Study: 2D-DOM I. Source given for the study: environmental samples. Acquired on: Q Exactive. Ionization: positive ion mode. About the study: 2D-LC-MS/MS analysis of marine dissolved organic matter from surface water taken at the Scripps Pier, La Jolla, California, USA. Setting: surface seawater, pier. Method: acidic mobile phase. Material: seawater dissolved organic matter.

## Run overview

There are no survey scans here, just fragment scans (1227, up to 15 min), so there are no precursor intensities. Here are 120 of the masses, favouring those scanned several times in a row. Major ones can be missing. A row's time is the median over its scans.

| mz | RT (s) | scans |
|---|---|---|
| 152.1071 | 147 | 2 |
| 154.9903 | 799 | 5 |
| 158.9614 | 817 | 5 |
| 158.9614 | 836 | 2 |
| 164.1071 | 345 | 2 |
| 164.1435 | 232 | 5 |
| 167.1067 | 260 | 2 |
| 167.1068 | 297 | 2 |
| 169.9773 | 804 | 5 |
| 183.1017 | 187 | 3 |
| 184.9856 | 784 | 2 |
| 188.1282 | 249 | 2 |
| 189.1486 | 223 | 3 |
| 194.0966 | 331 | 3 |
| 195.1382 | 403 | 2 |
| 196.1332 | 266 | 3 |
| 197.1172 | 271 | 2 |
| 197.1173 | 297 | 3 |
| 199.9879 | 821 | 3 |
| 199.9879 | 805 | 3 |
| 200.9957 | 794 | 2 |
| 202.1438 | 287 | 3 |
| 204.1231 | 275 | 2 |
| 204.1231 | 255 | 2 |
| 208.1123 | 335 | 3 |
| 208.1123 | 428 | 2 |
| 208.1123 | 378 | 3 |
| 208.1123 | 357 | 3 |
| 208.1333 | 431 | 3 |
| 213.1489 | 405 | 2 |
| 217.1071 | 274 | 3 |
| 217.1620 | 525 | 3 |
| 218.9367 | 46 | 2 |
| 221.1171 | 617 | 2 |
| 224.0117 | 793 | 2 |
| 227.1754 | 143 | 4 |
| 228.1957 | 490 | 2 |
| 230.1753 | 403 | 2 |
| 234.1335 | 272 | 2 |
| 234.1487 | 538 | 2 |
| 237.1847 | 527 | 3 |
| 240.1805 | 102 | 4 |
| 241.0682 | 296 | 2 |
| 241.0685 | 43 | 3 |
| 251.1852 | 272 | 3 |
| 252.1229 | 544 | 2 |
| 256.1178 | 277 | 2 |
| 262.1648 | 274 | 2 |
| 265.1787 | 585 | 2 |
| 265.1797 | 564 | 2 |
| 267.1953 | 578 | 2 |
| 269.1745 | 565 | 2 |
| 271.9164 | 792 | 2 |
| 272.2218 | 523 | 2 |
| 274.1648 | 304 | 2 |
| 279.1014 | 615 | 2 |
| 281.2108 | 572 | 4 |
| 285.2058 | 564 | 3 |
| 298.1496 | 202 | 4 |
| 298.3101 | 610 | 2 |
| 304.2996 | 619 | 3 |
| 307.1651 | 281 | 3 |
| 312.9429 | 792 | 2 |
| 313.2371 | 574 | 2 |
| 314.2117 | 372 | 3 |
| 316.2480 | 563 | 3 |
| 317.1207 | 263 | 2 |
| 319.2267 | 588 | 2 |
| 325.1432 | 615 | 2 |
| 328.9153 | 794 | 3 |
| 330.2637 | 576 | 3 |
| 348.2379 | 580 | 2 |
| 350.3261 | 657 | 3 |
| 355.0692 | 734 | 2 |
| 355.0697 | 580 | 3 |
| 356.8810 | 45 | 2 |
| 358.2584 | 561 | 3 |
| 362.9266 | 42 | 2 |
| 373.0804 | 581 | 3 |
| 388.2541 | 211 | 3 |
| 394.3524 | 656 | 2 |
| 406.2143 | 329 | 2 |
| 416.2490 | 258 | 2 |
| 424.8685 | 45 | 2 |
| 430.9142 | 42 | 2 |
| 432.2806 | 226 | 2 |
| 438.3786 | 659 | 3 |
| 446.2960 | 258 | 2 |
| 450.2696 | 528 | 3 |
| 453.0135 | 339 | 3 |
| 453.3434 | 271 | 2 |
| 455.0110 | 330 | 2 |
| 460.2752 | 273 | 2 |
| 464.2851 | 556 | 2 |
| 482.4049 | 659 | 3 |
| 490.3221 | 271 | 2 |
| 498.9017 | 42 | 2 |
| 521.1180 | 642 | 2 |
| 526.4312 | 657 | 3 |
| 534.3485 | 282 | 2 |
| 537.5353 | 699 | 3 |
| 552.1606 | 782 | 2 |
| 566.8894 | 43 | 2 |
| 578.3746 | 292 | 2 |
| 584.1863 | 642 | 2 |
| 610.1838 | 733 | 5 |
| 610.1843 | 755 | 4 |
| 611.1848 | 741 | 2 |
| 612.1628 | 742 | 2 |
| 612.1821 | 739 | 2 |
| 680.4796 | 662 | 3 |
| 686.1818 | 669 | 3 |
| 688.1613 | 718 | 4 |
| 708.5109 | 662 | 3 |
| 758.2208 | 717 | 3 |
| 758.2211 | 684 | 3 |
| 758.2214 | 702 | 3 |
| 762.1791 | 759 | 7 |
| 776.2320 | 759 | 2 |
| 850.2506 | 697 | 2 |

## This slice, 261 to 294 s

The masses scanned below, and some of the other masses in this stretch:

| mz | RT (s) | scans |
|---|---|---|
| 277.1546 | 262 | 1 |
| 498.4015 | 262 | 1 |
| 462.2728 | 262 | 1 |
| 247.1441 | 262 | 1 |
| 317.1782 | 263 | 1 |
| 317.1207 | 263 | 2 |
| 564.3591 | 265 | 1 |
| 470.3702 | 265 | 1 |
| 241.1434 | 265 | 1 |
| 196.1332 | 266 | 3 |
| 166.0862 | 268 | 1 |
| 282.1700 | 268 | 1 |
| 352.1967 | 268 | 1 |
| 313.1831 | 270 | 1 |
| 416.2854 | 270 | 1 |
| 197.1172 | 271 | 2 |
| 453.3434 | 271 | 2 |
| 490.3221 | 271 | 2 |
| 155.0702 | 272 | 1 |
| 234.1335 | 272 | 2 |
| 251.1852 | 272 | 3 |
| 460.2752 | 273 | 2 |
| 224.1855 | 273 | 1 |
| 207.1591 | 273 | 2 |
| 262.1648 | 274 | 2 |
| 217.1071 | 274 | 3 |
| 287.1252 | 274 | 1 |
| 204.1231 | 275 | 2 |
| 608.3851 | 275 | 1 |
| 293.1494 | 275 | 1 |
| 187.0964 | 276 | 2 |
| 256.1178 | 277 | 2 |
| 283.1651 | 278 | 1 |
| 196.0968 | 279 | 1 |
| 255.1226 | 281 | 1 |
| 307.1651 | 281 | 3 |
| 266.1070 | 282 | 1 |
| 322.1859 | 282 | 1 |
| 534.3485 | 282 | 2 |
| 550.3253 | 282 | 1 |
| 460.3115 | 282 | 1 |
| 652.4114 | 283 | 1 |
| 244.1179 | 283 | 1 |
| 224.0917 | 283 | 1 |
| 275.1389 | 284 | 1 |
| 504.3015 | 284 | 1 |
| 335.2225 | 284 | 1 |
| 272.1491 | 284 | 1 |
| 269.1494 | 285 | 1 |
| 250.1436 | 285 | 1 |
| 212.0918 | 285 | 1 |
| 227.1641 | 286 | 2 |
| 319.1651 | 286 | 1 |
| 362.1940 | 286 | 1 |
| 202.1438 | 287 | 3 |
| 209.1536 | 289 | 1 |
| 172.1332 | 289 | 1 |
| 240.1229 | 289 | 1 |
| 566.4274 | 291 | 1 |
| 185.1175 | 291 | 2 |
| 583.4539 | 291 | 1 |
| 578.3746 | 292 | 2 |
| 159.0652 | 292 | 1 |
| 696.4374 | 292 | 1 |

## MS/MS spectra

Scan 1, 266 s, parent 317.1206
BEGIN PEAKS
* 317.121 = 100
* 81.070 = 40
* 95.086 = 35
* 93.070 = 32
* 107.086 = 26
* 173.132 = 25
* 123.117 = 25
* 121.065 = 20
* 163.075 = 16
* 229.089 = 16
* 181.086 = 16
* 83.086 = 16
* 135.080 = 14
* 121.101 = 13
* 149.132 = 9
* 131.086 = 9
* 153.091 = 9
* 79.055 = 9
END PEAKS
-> Tentative formulas, best first: C18H21O3S+, score 0.70; C12H22NaO8+, score 0.23. Assuming C18H21O3S+: fragment formulas: 229.089 C11H17O3S+, 181.086 C10H13O3+, 173.132 C13H17+, 163.075 C10H11O2+, 153.091 C9H13O2+, 149.132 C11H17+, 135.080 C9H11O+, 131.086 C10H11+, 123.117 C9H15+, 121.101 C9H13+, 121.065 C8H9O+, 107.086 C8H11+, 95.086 C7H11+, 93.070 C7H9+, 83.086 C6H11+, 81.070 C6H9+, 79.055 C6H7+.

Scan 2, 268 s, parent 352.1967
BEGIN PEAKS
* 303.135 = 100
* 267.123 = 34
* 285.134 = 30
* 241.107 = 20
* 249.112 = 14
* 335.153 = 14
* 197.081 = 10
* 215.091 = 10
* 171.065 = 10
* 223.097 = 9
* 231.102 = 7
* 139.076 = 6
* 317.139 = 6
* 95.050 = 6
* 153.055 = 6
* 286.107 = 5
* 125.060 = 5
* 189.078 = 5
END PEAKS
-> Fragments with one fitting formula: 139.076 C8H11O2+, 95.050 C6H7O+.

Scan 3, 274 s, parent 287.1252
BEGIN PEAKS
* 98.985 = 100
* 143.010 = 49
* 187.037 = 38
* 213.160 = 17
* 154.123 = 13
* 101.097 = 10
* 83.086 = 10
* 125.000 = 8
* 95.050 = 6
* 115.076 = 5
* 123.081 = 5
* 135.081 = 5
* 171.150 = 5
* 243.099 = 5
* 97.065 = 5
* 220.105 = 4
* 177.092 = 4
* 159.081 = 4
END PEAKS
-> Ion C10H24O7P+, likely [M+H]+ of C10H23O7P; structure open. (p = 0.83). Class: Organic phosphoric acids and derivatives.
Annotated peaks:
- 243.099: C8H20O6P+ loss of C2H4O
- 187.037: C4H12O6P+
- 143.010: C2H8O5P+
- 135.081: C9H11O+
- 125.000: C2H6O4P+
- 123.081: C8H11O+
- 115.076: C6H11O2+
- 101.097: C6H13O+
- 98.985: H4O4P+
- 97.065: C6H9O+
- 95.050: C6H7O+
- 83.086: C6H11+
Candidates for C10H23O7P [M+H]+, with the chance of each:
- O=P(OCCO)(OCCO)OCCCCCCO (in silico) 0.06
- CCCCOCCOP(=O)(OCCO)OCCO (in silico) 0.05
- not listed 0.89

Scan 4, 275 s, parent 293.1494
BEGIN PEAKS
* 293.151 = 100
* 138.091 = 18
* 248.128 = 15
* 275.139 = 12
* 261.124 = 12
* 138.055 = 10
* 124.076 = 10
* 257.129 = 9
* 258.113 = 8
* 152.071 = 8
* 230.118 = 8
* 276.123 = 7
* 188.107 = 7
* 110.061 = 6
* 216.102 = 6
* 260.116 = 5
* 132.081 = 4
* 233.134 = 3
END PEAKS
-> Ion C15H21N2O4+, likely [M+H]+ of C15H20N2O4; structure open. (p = 0.71).
Annotated peaks:
- 293.151: precursor
- 276.123: C15H18NO4+ loss of NH3
- 275.139: C15H19N2O3+ loss of H2O
- 261.124: C14H17N2O3+ loss of CH4O
- 260.116: C14H16N2O3+•
- 258.113: C15H16NO3+ loss of H2O + NH3
- 257.129: C15H17N2O2+ loss of 2 H2O
- 248.128: C14H18NO3+ loss of CH3NO
- 230.118: C14H16NO2+ loss of CH5NO2
- 216.102: C13H14NO2+ loss of C2H7NO2
- 188.107: C12H14NO+
- 152.071: C8H10NO2+
- 138.091: C8H12NO+
- 138.055: C7H8NO2+
- 132.081: C9H10N+
- 124.076: C7H10NO+
- 110.061: C6H8NO+
Candidates for C15H20N2O4 [M+H]+, with the chance of each:
- Bripiodionen, CC(C)C1OC(=C2C(=O)C(CC(N)=O)N=C2O)C=CC1C 0.06
- Epiderstatin, CC1CC(C)C(O)=NC1=CC(=O)CC1CC(=O)N=C(O)C1 0.06
- not listed 0.88

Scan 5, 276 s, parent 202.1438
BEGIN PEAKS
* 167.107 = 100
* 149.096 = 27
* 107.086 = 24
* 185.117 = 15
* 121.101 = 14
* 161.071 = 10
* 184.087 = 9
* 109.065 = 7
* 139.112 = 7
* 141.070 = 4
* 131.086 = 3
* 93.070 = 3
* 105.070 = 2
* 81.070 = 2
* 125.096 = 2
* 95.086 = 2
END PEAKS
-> Ion C10H20NO3+, likely [M+NH4]+ of C10H16O3; structure open. (p = 0.99). Class: Lactones.
Annotated peaks:
- 185.117: C10H17O3+ loss of NH3
- 167.107: C10H15O2+ loss of H2O + NH3
- 149.096: C10H13O+ loss of 2 H2O + NH3
- 139.112: C9H15O+ loss of CH5NO2
- 121.101: C9H13+
- 109.065: C7H9O+
- 107.086: C8H11+
Candidates for C10H16O3 [M+NH4]+, with the chance of each:
- CC(=O)CCCCC1CCC(=O)O1 (in silico) 0.17
- CC(=O)CCC1CC(=O)OC1(C)C 0.03
- 6,6-dimethyl-5-(2-oxopropyl)oxan-2-one, CC(=O)CC1CCC(=O)OC1(C)C 0.03
- not listed 0.77

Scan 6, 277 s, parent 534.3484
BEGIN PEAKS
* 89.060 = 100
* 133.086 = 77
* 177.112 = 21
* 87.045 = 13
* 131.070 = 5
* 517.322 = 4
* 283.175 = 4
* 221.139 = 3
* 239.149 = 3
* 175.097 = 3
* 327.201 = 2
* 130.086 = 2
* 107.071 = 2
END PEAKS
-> Ion C23H52NO12+, likely [M+NH4]+ of C23H48O12; structure open. (p = 0.99).
Annotated peaks:
- 517.322: C23H49O12+ loss of NH3
- 177.112: C8H17O4+
- 133.086: C6H13O3+
- 131.070: C6H11O3+
- 89.060: C4H9O2+
- 87.045: C4H7O2+

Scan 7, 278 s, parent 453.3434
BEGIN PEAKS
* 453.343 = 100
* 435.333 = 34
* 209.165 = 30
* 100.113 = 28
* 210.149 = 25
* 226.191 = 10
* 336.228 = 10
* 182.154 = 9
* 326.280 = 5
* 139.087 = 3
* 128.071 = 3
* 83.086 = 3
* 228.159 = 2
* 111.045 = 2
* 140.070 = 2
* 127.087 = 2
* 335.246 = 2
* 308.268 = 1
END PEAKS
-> The ion is C24H45N4O4+. (p = 1.00). Class: Lactams.
Annotated peaks:
- 453.343: precursor
- 435.333: C24H43N4O3+ loss of H2O
- 336.228: C18H30N3O3+
- 326.280: C18H36N3O2+
- 228.159: C12H22NO3+
- 226.191: C12H24N3O+
- 210.149: C12H20NO2+
- 209.165: C12H21N2O+
- 182.154: C11H20NO+
- 140.070: C7H10NO2+
- 139.087: C7H11N2O+
- 128.071: C6H10NO2+
- 127.087: C6H11N2O+
- 111.045: C6H7O2+
- 100.113: C6H14N+
- 83.086: C6H11+

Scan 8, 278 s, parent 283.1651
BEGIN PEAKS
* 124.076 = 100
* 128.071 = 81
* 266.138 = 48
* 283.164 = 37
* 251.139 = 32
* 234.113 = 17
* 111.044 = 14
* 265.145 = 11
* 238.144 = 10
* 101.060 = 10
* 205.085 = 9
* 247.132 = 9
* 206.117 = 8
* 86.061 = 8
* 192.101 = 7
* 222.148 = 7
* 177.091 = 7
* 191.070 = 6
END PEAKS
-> Tentative composition C14H23N2O4+. (p = 0.65).
Annotated peaks:
- 283.164: precursor
- 251.139: C13H19N2O3+ loss of CH4O
- 238.144: C13H20NO3+ loss of CH3NO
- 234.113: C13H16NO3+
- 206.117: C12H16NO2+ loss of C2H7NO2
- 192.101: C11H14NO2+ loss of C3H9NO2
- 191.070: C11H11O3+
- 177.091: C11H13O2+
- 128.071: C6H10NO2+
- 124.076: C7H10NO+
- 111.044: C6H7O2+
- 101.060: C5H9O2+
- 86.061: C4H8NO+

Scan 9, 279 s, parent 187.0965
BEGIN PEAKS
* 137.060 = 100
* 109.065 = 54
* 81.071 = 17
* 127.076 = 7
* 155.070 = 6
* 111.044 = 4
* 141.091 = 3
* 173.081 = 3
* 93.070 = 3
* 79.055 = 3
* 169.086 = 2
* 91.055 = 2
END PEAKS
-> The ion is C9H15O4+. (p = 1.00).
Annotated peaks:
- 155.070: C8H11O3+ loss of CH4O
- 137.060: C8H9O2+
- 127.076: C7H11O2+ loss of C2H4O2
- 109.065: C7H9O+ loss of C2H6O3
- 81.071: C6H9+

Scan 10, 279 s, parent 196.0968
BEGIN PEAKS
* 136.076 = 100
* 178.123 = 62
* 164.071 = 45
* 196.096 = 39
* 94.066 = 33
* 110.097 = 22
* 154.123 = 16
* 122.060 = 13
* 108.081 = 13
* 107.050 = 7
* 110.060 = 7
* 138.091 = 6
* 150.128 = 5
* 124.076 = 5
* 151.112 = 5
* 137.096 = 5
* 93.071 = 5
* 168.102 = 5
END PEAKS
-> The ion is C10H14NO3+. (p = 0.99).
Annotated peaks:
- 196.096: precursor
- 168.102: C9H14NO2+ loss of CO
- 164.071: C9H10NO2+ loss of CH4O
- 138.091: C8H12NO+ loss of C2H2O2
- 137.096: C9H13O+ loss of CHNO2
- 136.076: C8H10NO+ loss of C2H4O2
- 124.076: C7H10NO+ loss of C3H4O2
- 122.060: C7H8NO+ loss of C3H6O2
- 110.097: C7H12N+ loss of C3H2O3
- 110.060: C6H8NO+ loss of C4H6O2
- 108.081: C7H10N+ loss of C3H4O3
- 107.050: C7H7O+ loss of C3H7NO2
- 94.066: C6H8N+
- 93.071: C7H9+

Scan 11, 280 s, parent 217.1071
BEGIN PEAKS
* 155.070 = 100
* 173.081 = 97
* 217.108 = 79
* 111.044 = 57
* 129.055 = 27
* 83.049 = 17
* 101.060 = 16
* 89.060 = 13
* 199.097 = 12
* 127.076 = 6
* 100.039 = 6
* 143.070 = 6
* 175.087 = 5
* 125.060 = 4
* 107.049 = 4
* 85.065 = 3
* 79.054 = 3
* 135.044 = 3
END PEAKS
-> The ion is C10H17O5+. (p = 0.99).
Annotated peaks:
- 217.108: precursor
- 199.097: C10H15O4+ loss of H2O
- 173.081: C8H13O4+ loss of C2H4O
- 155.070: C8H11O3+ loss of C2H6O2
- 143.070: C7H11O3+ loss of C3H6O2
- 129.055: C6H9O3+ loss of C4H8O2
- 127.076: C7H11O2+ loss of C3H6O3
- 125.060: C7H9O2+ loss of C3H8O3
- 111.044: C6H7O2+
- 101.060: C5H9O2+
- 89.060: C4H9O2+
- 83.049: C5H7O+

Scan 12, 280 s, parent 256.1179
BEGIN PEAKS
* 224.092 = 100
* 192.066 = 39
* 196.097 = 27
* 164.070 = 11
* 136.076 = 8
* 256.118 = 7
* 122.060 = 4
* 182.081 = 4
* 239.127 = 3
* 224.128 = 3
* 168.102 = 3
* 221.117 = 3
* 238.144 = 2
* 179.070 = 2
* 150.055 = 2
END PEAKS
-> The ion is C12H18NO5+. (p = 1.00).
Annotated peaks:
- 256.118: precursor
- 224.092: C11H14NO4+ loss of CH4O
- 196.097: C10H14NO3+ loss of C2H4O2
- 192.066: C10H10NO3+
- 164.070: C9H10NO2+ loss of C3H8O3
- 136.076: C8H10NO+

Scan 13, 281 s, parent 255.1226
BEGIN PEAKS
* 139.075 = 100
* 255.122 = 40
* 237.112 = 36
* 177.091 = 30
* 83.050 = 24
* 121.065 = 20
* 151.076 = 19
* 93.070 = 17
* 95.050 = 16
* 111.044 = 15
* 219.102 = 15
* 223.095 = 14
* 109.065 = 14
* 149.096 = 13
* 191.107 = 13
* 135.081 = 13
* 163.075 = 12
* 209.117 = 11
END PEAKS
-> The ion is C13H19O5+. (p = 1.00).
Annotated peaks:
- 255.122: precursor
- 237.112: C13H17O4+ loss of H2O
- 219.102: C13H15O3+ loss of 2 H2O
- 209.117: C12H17O3+ loss of CH2O2
- 191.107: C12H15O2+ loss of CH2O2 + H2O
- 177.091: C11H13O2+ loss of C2H6O3
- 163.075: C10H11O2+ loss of C3H8O3
- 151.076: C9H11O2+
- 149.096: C10H13O+
- 139.075: C8H11O2+
- 135.081: C9H11O+
- 121.065: C8H9O+
- 111.044: C6H7O2+
- 109.065: C7H9O+
- 95.050: C6H7O+
- 93.070: C7H9+
- 83.050: C5H7O+

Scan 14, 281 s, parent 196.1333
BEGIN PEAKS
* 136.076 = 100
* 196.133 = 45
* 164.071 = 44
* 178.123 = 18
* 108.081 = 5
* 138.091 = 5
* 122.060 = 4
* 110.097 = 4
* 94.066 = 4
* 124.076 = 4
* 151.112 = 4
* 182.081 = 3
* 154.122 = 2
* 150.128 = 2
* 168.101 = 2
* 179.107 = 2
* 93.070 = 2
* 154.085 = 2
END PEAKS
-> The ion is C11H18NO2+. (p = 0.98).
Annotated peaks:
- 196.133: precursor
- 178.123: C11H16NO+ loss of H2O
- 138.091: C8H12NO+ loss of C3H6O
- 136.076: C8H10NO+ loss of C3H8O
- 122.060: C7H8NO+ loss of C4H10O
- 108.081: C7H10N+ loss of C4H8O2

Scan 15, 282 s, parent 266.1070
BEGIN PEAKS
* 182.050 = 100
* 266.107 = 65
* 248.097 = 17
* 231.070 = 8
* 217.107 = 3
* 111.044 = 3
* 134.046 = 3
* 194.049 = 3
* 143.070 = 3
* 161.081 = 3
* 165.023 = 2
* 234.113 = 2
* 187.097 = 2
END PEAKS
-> Tentatively CSc1nc(NCC=C(C)CO)c2[nH]cnc2n1 (C11H15N5OS, [M+H]+). (p = 0.52).
Annotated peaks:
- 266.107: precursor
- 248.097: C11H14N5S+ loss of H2O
- 231.070: C11H11N4S+ loss of H2O + NH3
- 182.050: C6H8N5S+ loss of C5H8O
Candidates for C11H15N5OS [M+H]+, with the chance of each:
- CSc1nc(NCC=C(C)CO)c2[nH]cnc2n1 0.52
- not listed 0.48

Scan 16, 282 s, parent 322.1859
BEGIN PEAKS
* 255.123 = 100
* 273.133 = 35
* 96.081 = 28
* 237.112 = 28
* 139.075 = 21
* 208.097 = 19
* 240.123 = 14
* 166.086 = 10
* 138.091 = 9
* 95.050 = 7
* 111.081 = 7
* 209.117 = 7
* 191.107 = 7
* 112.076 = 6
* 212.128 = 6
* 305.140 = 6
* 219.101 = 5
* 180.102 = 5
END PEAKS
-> The ion is C14H28NO7+. (p = 0.99).
Annotated peaks:
- 273.133: C13H21O6+
- 255.123: C13H19O5+
- 240.123: C12H18NO4+
- 237.112: C13H17O4+
- 219.101: C13H15O3+
- 212.128: C11H18NO3+
- 209.117: C12H17O3+
- 208.097: C11H14NO3+
- 191.107: C12H15O2+
- 166.086: C9H12NO2+
- 139.075: C8H11O2+
- 111.081: C7H11O+
- 95.050: C6H7O+

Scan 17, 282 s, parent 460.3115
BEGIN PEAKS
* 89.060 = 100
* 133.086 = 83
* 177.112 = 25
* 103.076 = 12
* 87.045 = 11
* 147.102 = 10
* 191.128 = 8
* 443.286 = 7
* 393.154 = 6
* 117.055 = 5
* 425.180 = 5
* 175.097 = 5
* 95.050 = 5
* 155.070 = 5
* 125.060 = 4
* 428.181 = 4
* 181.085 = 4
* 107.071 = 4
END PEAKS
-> Ion C20H46NO10+, likely [M+NH4]+ of C20H42O10; structure open. (p = 0.95).
Annotated peaks:
- 443.286: C20H43O10+ loss of NH3
- 191.128: C9H19O4+
- 177.112: C8H17O4+
- 175.097: C8H15O4+
- 155.070: C8H11O3+
- 147.102: C7H15O3+
- 133.086: C6H13O3+
- 125.060: C7H9O2+
- 117.055: C5H9O3+
- 103.076: C5H11O2+
- 95.050: C6H7O+
- 89.060: C4H9O2+
- 87.045: C4H7O2+
Candidates for C20H42O10 [M+NH4]+, with the chance of each:
- CC(O)COC(C)COCCOCCOCCOCCOCCOCCOCCO (in silico) 0.09
- CC(CO)OCC(C)OCCOCCOCCOCCOCCOCCOCCO (in silico) 0.06
- not listed 0.85

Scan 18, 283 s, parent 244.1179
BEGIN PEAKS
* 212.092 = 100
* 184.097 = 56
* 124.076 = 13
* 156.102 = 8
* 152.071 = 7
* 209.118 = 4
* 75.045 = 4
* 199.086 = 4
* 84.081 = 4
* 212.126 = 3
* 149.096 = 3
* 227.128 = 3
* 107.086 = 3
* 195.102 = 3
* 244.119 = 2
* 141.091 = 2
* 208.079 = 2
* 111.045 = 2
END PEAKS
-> Ion C11H18NO5+, likely [M+H]+ of C11H17NO5; structure open. (p = 0.96). Class: Carboxylic acids and derivatives.
Annotated peaks:
- 244.119: precursor
- 212.092: C10H14NO4+ loss of CH4O
- 184.097: C9H14NO3+ loss of C2H4O2
- 156.102: C8H14NO2+ loss of C3H4O3
- 152.071: C8H10NO2+ loss of C3H8O3
- 124.076: C7H10NO+

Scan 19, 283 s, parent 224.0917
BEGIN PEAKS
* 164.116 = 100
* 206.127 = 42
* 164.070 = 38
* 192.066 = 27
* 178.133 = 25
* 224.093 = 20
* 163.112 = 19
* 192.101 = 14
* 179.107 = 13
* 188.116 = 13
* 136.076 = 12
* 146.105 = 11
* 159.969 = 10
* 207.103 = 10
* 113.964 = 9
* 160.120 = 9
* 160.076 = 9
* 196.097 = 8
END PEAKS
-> Tentative composition C11H14NO4+.

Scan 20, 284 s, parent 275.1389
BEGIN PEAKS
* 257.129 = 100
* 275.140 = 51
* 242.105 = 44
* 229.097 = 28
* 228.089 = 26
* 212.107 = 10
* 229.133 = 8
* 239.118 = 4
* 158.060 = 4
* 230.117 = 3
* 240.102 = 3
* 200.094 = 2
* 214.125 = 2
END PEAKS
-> The ion is C15H19N2O3+. (p = 1.00).
Annotated peaks:
- 275.140: precursor
- 257.129: C15H17N2O2+ loss of H2O
- 242.105: C14H14N2O2+•
- 239.118: C15H15N2O+ loss of 2 H2O
- 229.097: C13H13N2O2+ loss of C2H6O
- 228.089: C13H12N2O2+•
- 212.107: C14H14NO+ loss of CH5NO2

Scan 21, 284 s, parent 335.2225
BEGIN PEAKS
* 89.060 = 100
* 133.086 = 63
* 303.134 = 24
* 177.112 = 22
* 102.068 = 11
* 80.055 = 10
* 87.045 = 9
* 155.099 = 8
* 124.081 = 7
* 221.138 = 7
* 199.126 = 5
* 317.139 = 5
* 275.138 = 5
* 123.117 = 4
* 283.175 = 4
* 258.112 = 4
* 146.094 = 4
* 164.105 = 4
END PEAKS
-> Ion C20H31O4+, likely [M+H]+ of C20H30O4; structure open. (p = 0.75).
Annotated peaks:
- 123.117: C9H15+
- 87.045: C4H7O2+
Candidates for C20H30O4 [M+H]+, with the chance of each:
- Prostaglandin J2, CCCCCC(O)C=CC1C(=O)C=CC1CC=CCCCC(=O)O 0.27
- not listed 0.73

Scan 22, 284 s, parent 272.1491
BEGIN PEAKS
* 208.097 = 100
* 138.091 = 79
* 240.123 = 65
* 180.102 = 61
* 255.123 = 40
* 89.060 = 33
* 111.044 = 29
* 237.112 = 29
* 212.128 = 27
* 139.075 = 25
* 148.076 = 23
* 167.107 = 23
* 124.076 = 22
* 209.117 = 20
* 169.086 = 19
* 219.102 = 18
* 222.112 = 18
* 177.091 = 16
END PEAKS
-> The ion is C13H22NO5+. (p = 0.99).
Annotated peaks:
- 255.123: C13H19O5+ loss of NH3
- 240.123: C12H18NO4+ loss of CH4O
- 237.112: C13H17O4+ loss of H2O + NH3
- 222.112: C12H16NO3+
- 219.102: C13H15O3+ loss of 2 H2O + NH3
- 212.128: C11H18NO3+ loss of C2H4O2
- 209.117: C12H17O3+ loss of CH5NO2
- 208.097: C11H14NO3+
- 180.102: C10H14NO2+ loss of C3H8O3
- 177.091: C11H13O2+
- 169.086: C9H13O3+
- 167.107: C10H15O2+
- 148.076: C9H10NO+
- 139.075: C8H11O2+
- 138.091: C8H12NO+
- 124.076: C7H10NO+
- 111.044: C6H7O2+
- 89.060: C4H9O2+

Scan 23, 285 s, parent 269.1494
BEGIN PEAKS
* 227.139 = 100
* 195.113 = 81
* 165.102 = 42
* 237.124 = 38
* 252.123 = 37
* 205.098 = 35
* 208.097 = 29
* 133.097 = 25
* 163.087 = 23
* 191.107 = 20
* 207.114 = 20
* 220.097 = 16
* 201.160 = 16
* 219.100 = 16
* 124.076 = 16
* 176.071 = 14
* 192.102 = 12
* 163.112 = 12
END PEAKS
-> Ion C13H21N2O4+, likely [M+H]+ of C13H20N2O4; structure open. (p = 0.89).
Annotated peaks:
- 252.123: C13H18NO4+ loss of NH3
- 237.124: C12H17N2O3+ loss of CH4O
- 227.139: C11H19N2O3+ loss of C2H2O
- 220.097: C12H14NO3+
- 208.097: C11H14NO3+ loss of C2H7NO
- 207.114: C11H15N2O2+ loss of C2H6O2
- 205.098: C11H13N2O2+
- 195.113: C10H15N2O2+ loss of C3H6O2
- 192.102: C11H14NO2+ loss of C2H7NO2
- 191.107: C12H15O2+ loss of CH6N2O2
- 176.071: C10H10NO2+
- 165.102: C9H13N2O+
- 163.112: C11H15O+
- 163.087: C9H11N2O+
- 133.097: C5H13N2O2+
- 124.076: C7H10NO+

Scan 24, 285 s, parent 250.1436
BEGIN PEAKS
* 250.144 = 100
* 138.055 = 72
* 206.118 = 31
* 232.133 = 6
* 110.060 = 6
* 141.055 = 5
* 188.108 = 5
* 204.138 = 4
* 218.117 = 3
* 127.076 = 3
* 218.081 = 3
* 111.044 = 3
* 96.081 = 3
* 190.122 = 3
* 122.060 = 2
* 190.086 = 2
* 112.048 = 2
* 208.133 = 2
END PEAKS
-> The ion is C14H20NO3+. (p = 0.99).
Annotated peaks:
- 250.144: precursor
- 232.133: C14H18NO2+ loss of H2O
- 206.118: C12H16NO2+ loss of C2H4O
- 204.138: C13H18NO+ loss of CH2O2
- 188.108: C12H14NO+ loss of C2H6O2
- 141.055: C7H9O3+
- 138.055: C7H8NO2+
- 110.060: C6H8NO+

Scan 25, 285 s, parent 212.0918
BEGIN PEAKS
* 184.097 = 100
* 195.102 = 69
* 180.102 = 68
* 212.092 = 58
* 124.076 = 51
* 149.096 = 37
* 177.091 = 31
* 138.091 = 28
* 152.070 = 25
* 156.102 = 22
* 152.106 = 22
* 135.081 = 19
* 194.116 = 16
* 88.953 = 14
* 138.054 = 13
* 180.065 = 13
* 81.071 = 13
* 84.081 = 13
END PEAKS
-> The ion is C10H14NO4+. This scan alone may not settle the call.

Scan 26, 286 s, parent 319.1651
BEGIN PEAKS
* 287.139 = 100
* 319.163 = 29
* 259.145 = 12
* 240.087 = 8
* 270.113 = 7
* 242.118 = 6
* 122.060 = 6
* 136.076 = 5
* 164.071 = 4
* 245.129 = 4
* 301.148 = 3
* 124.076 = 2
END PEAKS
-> The ion is C17H23N2O4+. (p = 0.97).
Annotated peaks:
- 319.163: precursor
- 287.139: C16H19N2O3+ loss of CH4O
- 270.113: C16H16NO3+
- 259.145: C15H19N2O2+ loss of C2H4O2
- 242.118: C15H16NO2+ loss of C2H7NO2
- 164.071: C9H10NO2+
- 136.076: C8H10NO+
- 122.060: C7H8NO+

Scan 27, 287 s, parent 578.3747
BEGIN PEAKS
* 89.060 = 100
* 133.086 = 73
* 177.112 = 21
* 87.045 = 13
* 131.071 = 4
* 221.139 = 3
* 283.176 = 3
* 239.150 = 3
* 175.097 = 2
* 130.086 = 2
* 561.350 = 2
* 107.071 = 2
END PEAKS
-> Ion C25H56NO13+, likely [M+NH4]+ of C25H52O13; structure open. (p = 1.00).
Annotated peaks:
- 177.112: C8H17O4+
- 133.086: C6H13O3+
- 131.071: C6H11O3+
- 89.060: C4H9O2+
- 87.045: C4H7O2+

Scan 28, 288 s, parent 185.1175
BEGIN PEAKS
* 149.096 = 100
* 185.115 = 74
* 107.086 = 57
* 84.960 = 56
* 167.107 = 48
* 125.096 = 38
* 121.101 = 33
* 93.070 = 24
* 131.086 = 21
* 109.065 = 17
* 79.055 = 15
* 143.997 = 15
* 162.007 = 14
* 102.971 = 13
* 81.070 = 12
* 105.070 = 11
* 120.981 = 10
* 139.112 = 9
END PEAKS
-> This mass peaks at the same time as that of scan 5, and together they fit one molecule, C10H16O3, as [M+NH4]+ there and [M+H]+ here. From this scan alone: Losses from the precursor: H2O to 167.107, 2 H2O to 149.096, C2H4O2 to 125.096, CH2O2 + H2O to 121.101. Fragments with one fitting formula: 139.112 C9H15O+, 125.096 C8H13O+, 121.101 C9H13+, 109.065 C7H9O+, 107.086 C8H11+, 93.070 C7H9+, 81.070 C6H9+, 79.055 C6H7+.

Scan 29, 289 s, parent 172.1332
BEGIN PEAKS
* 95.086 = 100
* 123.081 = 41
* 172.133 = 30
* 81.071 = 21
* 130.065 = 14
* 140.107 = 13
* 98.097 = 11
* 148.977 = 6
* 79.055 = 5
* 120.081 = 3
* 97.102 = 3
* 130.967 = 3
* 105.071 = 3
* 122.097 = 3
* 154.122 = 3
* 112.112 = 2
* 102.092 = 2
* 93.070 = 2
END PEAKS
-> The ion is C9H18NO2+. (p = 0.97).
Annotated peaks:
- 172.133: precursor
- 140.107: C8H14NO+ loss of CH4O
- 123.081: C8H11O+
- 98.097: C6H12N+ loss of C3H6O2
- 95.086: C7H11+ loss of C2H7NO2
- 81.071: C6H9+ loss of C3H9NO2
- 79.055: C6H7+

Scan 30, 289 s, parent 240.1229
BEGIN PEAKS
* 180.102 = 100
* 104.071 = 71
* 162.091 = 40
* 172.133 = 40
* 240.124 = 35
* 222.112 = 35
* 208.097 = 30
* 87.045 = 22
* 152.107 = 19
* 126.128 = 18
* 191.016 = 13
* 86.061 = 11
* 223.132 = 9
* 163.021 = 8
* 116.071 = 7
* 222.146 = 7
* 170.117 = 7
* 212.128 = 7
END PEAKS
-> Ion C12H18NO4+, likely [M+H]+ of C12H17NO4; structure open. (p = 0.84).
Annotated peaks:
- 240.124: precursor
- 222.112: C12H16NO3+ loss of H2O
- 212.128: C11H18NO3+ loss of CO
- 208.097: C11H14NO3+ loss of CH4O
- 180.102: C10H14NO2+ loss of C2H4O2
- 170.117: C9H16NO2+ loss of C3H2O2
- 162.091: C10H12NO+ loss of C2H6O3
- 152.107: C9H14NO+ loss of C3H4O3
- 126.128: C8H16N+
- 116.071: C5H10NO2+
- 104.071: C4H10NO2+
- 87.045: C4H7O2+
- 86.061: C4H8NO+

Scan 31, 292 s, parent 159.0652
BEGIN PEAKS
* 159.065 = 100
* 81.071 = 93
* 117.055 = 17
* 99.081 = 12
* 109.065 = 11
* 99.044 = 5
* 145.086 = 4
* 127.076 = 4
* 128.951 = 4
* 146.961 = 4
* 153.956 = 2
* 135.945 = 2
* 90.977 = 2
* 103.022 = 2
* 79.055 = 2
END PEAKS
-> The ion is C7H11O4+. (p = 1.00).
Annotated peaks:
- 159.065: precursor
- 117.055: C5H9O3+ loss of C2H2O
- 99.044: C5H7O2+ loss of C2H4O2
- 81.071: C6H9+ loss of CH2O4

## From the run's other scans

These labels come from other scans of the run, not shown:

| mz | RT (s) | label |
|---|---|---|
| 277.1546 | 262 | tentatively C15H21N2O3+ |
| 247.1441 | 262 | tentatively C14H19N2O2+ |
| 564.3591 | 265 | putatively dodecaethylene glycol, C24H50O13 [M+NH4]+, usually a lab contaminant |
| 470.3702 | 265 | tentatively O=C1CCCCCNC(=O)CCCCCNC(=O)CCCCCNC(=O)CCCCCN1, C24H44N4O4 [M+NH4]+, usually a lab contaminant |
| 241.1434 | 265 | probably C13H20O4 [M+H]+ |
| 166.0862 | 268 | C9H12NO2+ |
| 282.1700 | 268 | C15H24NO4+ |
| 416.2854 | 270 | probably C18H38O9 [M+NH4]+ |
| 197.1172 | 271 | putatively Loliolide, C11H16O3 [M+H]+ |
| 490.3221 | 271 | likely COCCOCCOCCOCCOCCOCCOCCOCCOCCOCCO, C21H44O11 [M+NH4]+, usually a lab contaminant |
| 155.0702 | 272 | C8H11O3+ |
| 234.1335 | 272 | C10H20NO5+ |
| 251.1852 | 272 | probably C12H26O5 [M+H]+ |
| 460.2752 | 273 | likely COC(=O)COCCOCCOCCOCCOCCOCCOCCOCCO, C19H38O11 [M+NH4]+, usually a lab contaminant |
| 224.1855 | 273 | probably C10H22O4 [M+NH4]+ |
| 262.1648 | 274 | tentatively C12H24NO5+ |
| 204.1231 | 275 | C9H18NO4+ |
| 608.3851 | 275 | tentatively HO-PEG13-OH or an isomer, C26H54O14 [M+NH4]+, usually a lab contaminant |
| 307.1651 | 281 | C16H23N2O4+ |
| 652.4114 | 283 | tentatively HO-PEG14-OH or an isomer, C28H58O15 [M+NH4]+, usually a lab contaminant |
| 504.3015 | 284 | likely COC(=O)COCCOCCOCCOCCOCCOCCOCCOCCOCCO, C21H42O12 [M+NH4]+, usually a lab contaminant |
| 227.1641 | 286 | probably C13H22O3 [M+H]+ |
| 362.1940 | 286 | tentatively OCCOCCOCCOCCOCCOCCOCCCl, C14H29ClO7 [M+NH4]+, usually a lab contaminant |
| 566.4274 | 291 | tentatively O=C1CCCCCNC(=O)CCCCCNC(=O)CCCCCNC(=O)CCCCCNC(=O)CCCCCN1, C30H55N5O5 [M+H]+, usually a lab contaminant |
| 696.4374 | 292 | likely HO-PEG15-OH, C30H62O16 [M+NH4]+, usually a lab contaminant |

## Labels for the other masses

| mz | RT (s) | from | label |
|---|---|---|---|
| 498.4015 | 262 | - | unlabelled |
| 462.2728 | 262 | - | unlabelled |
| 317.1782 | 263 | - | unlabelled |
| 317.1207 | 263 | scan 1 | unlabelled |
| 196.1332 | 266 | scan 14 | C11H18NO2+ |
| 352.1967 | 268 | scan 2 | unlabelled |
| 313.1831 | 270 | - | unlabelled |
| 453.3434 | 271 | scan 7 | C24H45N4O4+ |
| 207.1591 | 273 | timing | probably [M+H]+ of the molecule that gives 224.1855 (C10H22O4) |
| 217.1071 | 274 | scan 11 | C10H17O5+ |
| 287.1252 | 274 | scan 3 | probably C10H23O7P [M+H]+ |
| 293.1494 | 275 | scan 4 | probably C15H20N2O4 [M+H]+ |
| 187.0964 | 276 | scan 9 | C9H15O4+ |
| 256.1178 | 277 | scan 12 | C12H18NO5+ |
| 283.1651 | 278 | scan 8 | tentatively C14H23N2O4+ |
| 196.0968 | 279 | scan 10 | C10H14NO3+ |
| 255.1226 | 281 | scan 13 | C13H19O5+ |
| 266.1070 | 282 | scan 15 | tentatively CSc1nc(NCC=C(C)CO)c2[nH]cnc2n1, C11H15N5OS [M+H]+ |
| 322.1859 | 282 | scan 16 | C14H28NO7+ |
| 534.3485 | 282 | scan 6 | probably C23H48O12 [M+NH4]+ |
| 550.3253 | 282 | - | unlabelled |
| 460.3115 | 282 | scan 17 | probably C20H42O10 [M+NH4]+ |
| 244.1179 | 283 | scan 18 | probably C11H17NO5 [M+H]+ |
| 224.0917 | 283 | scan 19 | tentatively C11H14NO4+ |
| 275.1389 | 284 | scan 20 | C15H19N2O3+ |
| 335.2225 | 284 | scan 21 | probably C20H30O4 [M+H]+ |
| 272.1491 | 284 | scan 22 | C13H22NO5+ |
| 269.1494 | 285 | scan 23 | probably C13H20N2O4 [M+H]+ |
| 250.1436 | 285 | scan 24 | C14H20NO3+ |
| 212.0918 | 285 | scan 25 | probably C10H14NO4+ |
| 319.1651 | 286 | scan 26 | C17H23N2O4+ |
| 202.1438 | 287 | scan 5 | probably C10H16O3 [M+NH4]+ |
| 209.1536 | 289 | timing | probably [M+H-H2O]+ of the molecule that gives 227.1641 (C13H22O3) |
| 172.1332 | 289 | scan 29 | C9H18NO2+ |
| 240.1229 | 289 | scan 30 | probably C12H17NO4 [M+H]+ |
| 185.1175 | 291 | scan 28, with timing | probably [M+H]+ of the molecule that gives 202.1438 (C10H16O3) |
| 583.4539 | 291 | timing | probably [M+NH4]+ of the molecule that gives 566.4274 (C30H55N5O5), usually a lab contaminant |
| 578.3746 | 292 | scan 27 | probably C25H52O13 [M+NH4]+ |
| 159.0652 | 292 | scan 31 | C7H11O4+ |

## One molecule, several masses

- At 273 s, 2 masses probably come from one molecule, C10H22O4: 224.1855 [M+NH4]+ and 207.1591 [M+H]+.
- At 286 s, 2 masses probably come from one molecule, C13H22O3: 227.1641 [M+H]+ and 209.1536 [M+H-H2O]+.
- At 287 s, 2 masses probably come from one molecule, C10H16O3: 202.1438 [M+NH4]+ and 185.1175 [M+H]+.
- At 291 s, 2 masses probably come from one molecule, tentatively O=C1CCCCCNC(=O)CCCCCNC(=O)CCCCCNC(=O)CCCCCNC(=O)CCCCCN1 (C30H55N5O5), usually a lab contaminant: 566.4274 [M+H]+ and 583.4539 [M+NH4]+.